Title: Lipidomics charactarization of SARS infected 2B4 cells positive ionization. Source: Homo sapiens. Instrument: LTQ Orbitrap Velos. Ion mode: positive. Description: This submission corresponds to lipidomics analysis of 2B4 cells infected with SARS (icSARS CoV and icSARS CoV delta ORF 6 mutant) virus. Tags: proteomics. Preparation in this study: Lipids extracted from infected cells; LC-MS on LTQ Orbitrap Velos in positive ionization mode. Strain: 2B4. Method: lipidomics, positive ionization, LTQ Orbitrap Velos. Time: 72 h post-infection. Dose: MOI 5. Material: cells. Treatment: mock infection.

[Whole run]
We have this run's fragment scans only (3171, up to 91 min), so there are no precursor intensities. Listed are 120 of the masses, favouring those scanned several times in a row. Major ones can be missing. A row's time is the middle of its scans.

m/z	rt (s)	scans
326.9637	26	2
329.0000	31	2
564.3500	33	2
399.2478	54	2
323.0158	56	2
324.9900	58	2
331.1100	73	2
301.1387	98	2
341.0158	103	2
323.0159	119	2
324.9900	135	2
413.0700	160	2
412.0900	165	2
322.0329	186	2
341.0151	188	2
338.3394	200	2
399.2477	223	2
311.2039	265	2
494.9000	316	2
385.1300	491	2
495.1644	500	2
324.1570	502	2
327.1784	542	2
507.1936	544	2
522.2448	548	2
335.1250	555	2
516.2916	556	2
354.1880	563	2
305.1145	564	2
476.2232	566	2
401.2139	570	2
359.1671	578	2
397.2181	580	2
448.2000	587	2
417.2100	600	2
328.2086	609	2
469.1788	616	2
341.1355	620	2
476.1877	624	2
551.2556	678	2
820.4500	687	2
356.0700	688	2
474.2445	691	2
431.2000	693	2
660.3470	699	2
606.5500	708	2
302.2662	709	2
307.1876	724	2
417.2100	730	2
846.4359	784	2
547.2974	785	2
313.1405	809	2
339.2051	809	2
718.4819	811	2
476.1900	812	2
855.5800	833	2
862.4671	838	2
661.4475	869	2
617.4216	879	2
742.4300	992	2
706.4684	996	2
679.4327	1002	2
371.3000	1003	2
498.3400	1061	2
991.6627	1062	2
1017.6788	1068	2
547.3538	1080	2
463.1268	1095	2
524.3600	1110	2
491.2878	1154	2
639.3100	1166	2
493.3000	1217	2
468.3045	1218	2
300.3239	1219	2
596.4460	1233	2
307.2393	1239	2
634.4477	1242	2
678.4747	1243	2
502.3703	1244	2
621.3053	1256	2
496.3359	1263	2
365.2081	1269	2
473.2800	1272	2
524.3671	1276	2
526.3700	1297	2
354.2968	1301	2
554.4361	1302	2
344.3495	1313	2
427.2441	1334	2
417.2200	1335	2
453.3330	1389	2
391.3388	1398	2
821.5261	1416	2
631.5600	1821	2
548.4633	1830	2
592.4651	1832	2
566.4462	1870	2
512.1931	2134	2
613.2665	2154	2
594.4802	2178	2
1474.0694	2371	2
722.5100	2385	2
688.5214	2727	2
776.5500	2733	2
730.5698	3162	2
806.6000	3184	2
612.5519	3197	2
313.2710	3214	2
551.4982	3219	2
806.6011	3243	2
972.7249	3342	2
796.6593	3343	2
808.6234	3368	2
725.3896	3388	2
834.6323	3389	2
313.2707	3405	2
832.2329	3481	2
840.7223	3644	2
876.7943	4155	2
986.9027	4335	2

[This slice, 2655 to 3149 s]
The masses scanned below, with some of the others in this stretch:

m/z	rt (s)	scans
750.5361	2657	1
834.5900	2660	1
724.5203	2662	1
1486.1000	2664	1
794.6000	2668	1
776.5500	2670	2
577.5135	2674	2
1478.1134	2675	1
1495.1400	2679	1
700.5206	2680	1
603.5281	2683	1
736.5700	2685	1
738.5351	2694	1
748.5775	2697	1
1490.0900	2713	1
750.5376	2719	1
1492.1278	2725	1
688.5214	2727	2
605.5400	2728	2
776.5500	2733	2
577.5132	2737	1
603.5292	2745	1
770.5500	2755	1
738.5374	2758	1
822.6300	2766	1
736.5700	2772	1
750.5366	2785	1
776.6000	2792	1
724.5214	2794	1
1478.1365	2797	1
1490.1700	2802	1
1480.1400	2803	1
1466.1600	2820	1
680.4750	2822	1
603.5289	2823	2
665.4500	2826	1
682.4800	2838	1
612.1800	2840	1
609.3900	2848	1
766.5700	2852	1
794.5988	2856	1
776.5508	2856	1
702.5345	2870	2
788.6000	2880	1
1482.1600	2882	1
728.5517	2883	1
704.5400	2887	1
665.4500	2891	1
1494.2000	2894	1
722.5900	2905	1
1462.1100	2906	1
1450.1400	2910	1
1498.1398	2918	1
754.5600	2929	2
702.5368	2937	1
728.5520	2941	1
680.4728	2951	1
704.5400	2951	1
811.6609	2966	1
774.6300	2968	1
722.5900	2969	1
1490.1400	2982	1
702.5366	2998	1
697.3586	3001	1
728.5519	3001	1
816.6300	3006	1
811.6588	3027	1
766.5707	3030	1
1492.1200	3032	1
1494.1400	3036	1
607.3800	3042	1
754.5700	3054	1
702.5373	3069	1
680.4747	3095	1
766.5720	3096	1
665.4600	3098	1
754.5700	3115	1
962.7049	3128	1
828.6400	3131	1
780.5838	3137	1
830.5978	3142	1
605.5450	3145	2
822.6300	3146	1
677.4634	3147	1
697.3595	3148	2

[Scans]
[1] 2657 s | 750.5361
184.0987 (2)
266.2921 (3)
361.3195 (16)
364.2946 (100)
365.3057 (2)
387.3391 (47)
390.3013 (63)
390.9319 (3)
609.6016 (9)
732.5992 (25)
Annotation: Best ion formula, uncertain: C43H77NO7P+. This scan alone may not settle the call. (p = 0.81).
Annotated peaks:
- 364.2946 C19H43NO3P+

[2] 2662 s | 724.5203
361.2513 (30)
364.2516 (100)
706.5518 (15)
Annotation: Best ion formula, uncertain: C41H75NO7P+. This scan alone may not settle the call.

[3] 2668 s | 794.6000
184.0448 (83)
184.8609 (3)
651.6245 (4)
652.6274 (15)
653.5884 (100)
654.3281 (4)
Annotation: Best ion formula, uncertain: C46H85NO7P+. This scan alone may not settle the call.

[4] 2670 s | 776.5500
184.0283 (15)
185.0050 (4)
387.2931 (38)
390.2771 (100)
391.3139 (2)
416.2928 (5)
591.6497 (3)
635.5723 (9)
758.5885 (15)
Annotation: Best ion formula, uncertain: C45H79NO7P+. This scan alone may not settle the call. (p = 0.71).
Annotated peaks:
- 390.2771 C27H36NO+
- 416.2928 C29H38NO+
- 635.5723 C44H75O2+

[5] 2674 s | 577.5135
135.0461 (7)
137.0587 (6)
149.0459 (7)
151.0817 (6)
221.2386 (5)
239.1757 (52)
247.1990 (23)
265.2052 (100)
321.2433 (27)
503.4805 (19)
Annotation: Ion formula C37H69O4+; adduct and structure open. This scan alone may not settle the call.

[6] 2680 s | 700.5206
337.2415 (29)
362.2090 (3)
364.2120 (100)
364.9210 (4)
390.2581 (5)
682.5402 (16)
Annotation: Best ion formula, uncertain: C39H75NO7P+. This scan alone may not settle the call. (p = 0.73).
Annotated peaks:
- 364.2120 C21H33O3P+•

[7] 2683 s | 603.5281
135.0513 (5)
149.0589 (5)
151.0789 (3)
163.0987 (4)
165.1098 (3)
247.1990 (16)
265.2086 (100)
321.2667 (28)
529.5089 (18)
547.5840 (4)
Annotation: Best ion formula, uncertain: C39H71O4+. This scan alone may not settle the call. Some main peaks are unassigned, so the spectrum may be mixed.

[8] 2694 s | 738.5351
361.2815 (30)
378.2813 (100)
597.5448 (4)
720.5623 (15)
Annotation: Best ion formula, uncertain: C42H77NO7P+.

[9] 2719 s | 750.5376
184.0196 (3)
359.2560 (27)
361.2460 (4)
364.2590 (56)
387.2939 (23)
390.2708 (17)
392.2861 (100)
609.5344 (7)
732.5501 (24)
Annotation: Ion formula C43H77NO7P+; adduct and structure open.

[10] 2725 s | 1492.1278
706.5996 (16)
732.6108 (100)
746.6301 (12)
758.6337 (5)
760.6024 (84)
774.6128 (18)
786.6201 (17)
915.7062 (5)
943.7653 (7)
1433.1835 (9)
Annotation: Best ion formula, uncertain: C82H161N2O16P2+. This ion alone may not settle the call. Some main peaks are unassigned, so the spectrum may be mixed.

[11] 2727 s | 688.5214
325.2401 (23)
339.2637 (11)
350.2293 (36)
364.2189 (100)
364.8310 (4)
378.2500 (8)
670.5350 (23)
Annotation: Ion formula C38H75NO7P+; adduct and structure open. This scan alone may not settle the call.

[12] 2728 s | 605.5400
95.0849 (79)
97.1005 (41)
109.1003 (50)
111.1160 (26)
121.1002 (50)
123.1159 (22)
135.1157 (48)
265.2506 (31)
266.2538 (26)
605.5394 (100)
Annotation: Fragments with one fitting formula: 135.1157 C10H15+, 123.1159 C9H15+, 121.1002 C9H13+, 111.1160 C8H15+, 109.1003 C8H13+, 97.1005 C7H13+, 95.0849 C7H11+. No formula scored well. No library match.

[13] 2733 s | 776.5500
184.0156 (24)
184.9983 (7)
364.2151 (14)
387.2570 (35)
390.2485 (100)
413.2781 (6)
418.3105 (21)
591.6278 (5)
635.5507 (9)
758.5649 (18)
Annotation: Ion formula C45H79NO7P+; adduct and structure open. (p = 0.93). Class: Glycerophospholipids. This scan alone may not settle the call.
Annotated peaks:
- 184.9983 C7H6O4P+
- 413.2781 C23H42O4P+

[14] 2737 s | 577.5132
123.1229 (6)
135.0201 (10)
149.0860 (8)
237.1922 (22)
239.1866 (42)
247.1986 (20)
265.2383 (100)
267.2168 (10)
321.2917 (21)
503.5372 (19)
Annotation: Best ion formula, uncertain: C37H69O4+. This scan alone may not settle the call.

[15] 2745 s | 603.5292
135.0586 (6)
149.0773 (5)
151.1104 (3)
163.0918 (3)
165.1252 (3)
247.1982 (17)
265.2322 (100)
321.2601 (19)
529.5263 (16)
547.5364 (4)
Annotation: Best ion formula, uncertain: C39H71O4+. This scan alone may not settle the call.

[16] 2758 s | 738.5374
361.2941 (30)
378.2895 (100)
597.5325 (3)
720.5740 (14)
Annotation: Best ion formula, uncertain: C42H77NO7P+. (p = 0.69).
Annotated peaks:
- 361.2941 C23H39NO2+•

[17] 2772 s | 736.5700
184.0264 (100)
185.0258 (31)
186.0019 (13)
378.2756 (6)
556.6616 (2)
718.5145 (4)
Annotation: Candidate ion formulas, none certain: C40H84NO6P2+, score 0.35; C40H82NO8S+, score 0.12. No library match.

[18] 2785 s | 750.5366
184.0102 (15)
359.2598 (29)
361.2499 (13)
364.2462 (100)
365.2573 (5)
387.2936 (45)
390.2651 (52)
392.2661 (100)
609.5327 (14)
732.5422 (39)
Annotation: Best ion formula, uncertain: C43H77NO7P+. (p = 0.79). Class: Glycerophospholipids.
Annotated peaks:
- 361.2499 C26H33O+
- 364.2462 C21H34NO4+
- 609.5327 C38H74O3P+

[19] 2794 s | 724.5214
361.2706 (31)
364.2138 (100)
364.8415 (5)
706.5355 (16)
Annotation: Best ion formula, uncertain: C41H75NO7P+. This scan alone may not settle the call. (p = 0.86).
Annotated peaks:
- 361.2706 C23H37O3+
- 364.2138 C21H33O3P+•

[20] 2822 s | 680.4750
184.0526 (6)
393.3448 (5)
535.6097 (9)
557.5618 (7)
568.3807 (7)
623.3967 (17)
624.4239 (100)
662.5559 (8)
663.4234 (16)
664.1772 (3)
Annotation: Candidate ion formulas, none certain: C42H67NO4P+, score 0.08. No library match.

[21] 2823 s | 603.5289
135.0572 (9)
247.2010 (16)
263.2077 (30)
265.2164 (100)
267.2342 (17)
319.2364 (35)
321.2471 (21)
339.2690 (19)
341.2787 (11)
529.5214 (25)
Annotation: Best ion formula, uncertain: C39H71O4+. This scan alone may not settle the call.

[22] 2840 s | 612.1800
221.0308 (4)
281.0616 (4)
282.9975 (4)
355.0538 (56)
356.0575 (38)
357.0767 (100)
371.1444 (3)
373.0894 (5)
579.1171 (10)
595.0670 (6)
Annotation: Reads as siloxane background ion. This scan alone may not settle the call. (p = 0.93)

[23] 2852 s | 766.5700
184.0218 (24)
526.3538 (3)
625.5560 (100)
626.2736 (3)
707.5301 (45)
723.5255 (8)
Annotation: Best ion formula, uncertain: C44H81NO7P+. This scan alone may not settle the call.

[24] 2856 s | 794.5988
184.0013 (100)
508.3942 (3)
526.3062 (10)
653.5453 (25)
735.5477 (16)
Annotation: Tentatively the lipid PC 38:3 (C46H86NO8P, [M+H-H2O]+). (p = 0.54).
Annotated peaks:
- 735.5477 C43H78NO6P+•

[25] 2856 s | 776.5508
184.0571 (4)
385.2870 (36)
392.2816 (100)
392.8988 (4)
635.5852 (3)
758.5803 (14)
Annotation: Best ion formula, uncertain: C45H79NO7P+. This scan alone may not settle the call. (p = 0.74).
Annotated peaks:
- 385.2870 C29H37+

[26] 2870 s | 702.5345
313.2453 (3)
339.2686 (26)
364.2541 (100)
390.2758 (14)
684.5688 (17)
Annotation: Best ion formula, uncertain: C39H77NO7P+. This scan alone may not settle the call.

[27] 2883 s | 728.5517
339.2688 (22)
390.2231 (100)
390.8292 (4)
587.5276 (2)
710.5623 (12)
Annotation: Best ion formula, uncertain: C41H79NO7P+.

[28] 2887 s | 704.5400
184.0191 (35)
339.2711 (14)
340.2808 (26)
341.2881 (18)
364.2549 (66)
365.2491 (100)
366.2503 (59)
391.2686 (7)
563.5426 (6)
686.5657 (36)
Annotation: Best ion formula, uncertain: C42H74NO7+. This scan alone may not settle the call.

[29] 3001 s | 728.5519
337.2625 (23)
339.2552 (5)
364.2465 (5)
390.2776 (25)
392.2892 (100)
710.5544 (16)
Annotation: Ion formula C41H79NO7P+; adduct and structure open. (p = 0.95).
Annotated peaks:
- 364.2465 C21H34NO4+
- 390.2776 C27H36NO+
- 392.2892 C20H43NO4P+

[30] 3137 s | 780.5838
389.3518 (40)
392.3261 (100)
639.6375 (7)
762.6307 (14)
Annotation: Tentatively the lipid PE O-40:5 (C45H82NO7P, [M+H]+). (p = 0.56).
Annotated peaks:
- 392.3261 C21H47NO3P+

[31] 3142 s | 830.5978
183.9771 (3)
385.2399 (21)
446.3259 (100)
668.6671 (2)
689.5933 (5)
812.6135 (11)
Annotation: Best ion formula, uncertain: C49H85NO7P+. (p = 0.79). Class: Glycerophospholipids. This scan alone may not settle the call.
Annotated peaks:
- 689.5933 C44H82O3P+

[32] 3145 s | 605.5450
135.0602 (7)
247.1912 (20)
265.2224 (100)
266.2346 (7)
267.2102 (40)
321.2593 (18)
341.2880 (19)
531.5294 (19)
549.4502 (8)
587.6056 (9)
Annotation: Best ion formula, uncertain: C39H73O4+.

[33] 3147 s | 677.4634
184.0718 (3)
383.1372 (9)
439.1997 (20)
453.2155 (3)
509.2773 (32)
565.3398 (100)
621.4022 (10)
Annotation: Best ion formula, uncertain: C43H66O4P+. (p = 0.52).
Annotated peaks:
- 383.1372 C22H24O4P+
- 439.1997 C26H32O4P+
- 509.2773 C31H42O4P+
- 565.3398 C35H50O4P+
- 621.4022 C39H58O4P+

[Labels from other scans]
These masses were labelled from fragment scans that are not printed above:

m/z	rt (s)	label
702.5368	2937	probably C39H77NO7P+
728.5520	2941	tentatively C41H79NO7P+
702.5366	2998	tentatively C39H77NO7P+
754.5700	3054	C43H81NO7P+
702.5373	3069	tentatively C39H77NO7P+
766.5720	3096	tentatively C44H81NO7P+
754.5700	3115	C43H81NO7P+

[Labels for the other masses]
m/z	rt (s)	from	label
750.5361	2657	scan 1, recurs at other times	tentatively C43H77NO7P+ (perhaps background, or a peak's tail)
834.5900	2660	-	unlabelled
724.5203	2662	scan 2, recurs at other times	tentatively C41H75NO7P+ (perhaps background, or a peak's tail)
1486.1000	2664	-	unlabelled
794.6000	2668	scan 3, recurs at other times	tentatively C46H85NO7P+ (perhaps background, or a peak's tail)
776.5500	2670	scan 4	tentatively C45H79NO7P+
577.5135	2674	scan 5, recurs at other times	probably C37H69O4+ (perhaps background, or a peak's tail)
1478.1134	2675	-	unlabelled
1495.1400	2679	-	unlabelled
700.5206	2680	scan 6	tentatively C39H75NO7P+
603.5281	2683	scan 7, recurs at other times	tentatively C39H71O4+ (the spectrum may be mixed) (perhaps background, or a peak's tail)
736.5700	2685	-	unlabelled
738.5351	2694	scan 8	tentatively C42H77NO7P+
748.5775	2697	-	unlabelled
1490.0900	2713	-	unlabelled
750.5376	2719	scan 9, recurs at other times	probably C43H77NO7P+ (perhaps background, or a peak's tail)
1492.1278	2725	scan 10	tentatively C82H161N2O16P2+ (the spectrum may be mixed)
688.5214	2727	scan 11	probably C38H75NO7P+
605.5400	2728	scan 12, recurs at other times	unlabelled (perhaps background, or a peak's tail)
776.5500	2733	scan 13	probably C45H79NO7P+
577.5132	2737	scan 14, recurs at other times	tentatively C37H69O4+ (perhaps background, or a peak's tail)
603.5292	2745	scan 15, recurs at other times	tentatively C39H71O4+ (perhaps background, or a peak's tail)
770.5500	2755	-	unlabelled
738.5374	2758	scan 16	tentatively C42H77NO7P+
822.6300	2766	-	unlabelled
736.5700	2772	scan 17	unlabelled
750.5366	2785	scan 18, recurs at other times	tentatively C43H77NO7P+ (perhaps background, or a peak's tail)
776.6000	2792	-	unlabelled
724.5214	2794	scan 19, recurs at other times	tentatively C41H75NO7P+ (perhaps background, or a peak's tail)
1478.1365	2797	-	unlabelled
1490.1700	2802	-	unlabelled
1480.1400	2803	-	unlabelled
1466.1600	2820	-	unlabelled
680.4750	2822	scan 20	unlabelled
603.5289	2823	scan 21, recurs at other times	tentatively C39H71O4+ (perhaps background, or a peak's tail)
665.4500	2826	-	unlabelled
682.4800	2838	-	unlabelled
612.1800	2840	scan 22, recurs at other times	probably a siloxane background ion (perhaps background, or a peak's tail)
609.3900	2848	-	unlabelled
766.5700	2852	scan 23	tentatively C44H81NO7P+
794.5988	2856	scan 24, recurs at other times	tentatively PC 38:3, C46H86NO8P [M+H-H2O]+ (perhaps background, or a peak's tail)
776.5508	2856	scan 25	tentatively C45H79NO7P+
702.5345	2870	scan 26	tentatively C39H77NO7P+
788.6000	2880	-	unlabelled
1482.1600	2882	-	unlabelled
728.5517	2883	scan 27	tentatively C41H79NO7P+
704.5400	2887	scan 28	tentatively C42H74NO7+
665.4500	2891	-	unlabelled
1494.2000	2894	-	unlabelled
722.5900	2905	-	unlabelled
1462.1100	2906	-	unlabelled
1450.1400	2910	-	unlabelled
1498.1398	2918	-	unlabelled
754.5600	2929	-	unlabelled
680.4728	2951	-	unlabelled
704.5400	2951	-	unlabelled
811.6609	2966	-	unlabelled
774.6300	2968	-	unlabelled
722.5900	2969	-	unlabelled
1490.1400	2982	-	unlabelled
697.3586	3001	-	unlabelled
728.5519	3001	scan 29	C41H79NO7P+
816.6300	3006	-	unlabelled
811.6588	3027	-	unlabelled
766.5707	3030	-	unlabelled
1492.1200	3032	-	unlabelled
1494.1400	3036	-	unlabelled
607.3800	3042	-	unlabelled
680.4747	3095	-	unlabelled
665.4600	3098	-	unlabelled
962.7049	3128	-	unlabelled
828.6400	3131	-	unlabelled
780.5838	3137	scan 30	tentatively PE O-40:5, C45H82NO7P [M+H]+
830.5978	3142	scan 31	tentatively C49H85NO7P+
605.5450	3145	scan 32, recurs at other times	tentatively C39H73O4+ (perhaps background, or a peak's tail)
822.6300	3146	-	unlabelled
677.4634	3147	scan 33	tentatively C43H66O4P+
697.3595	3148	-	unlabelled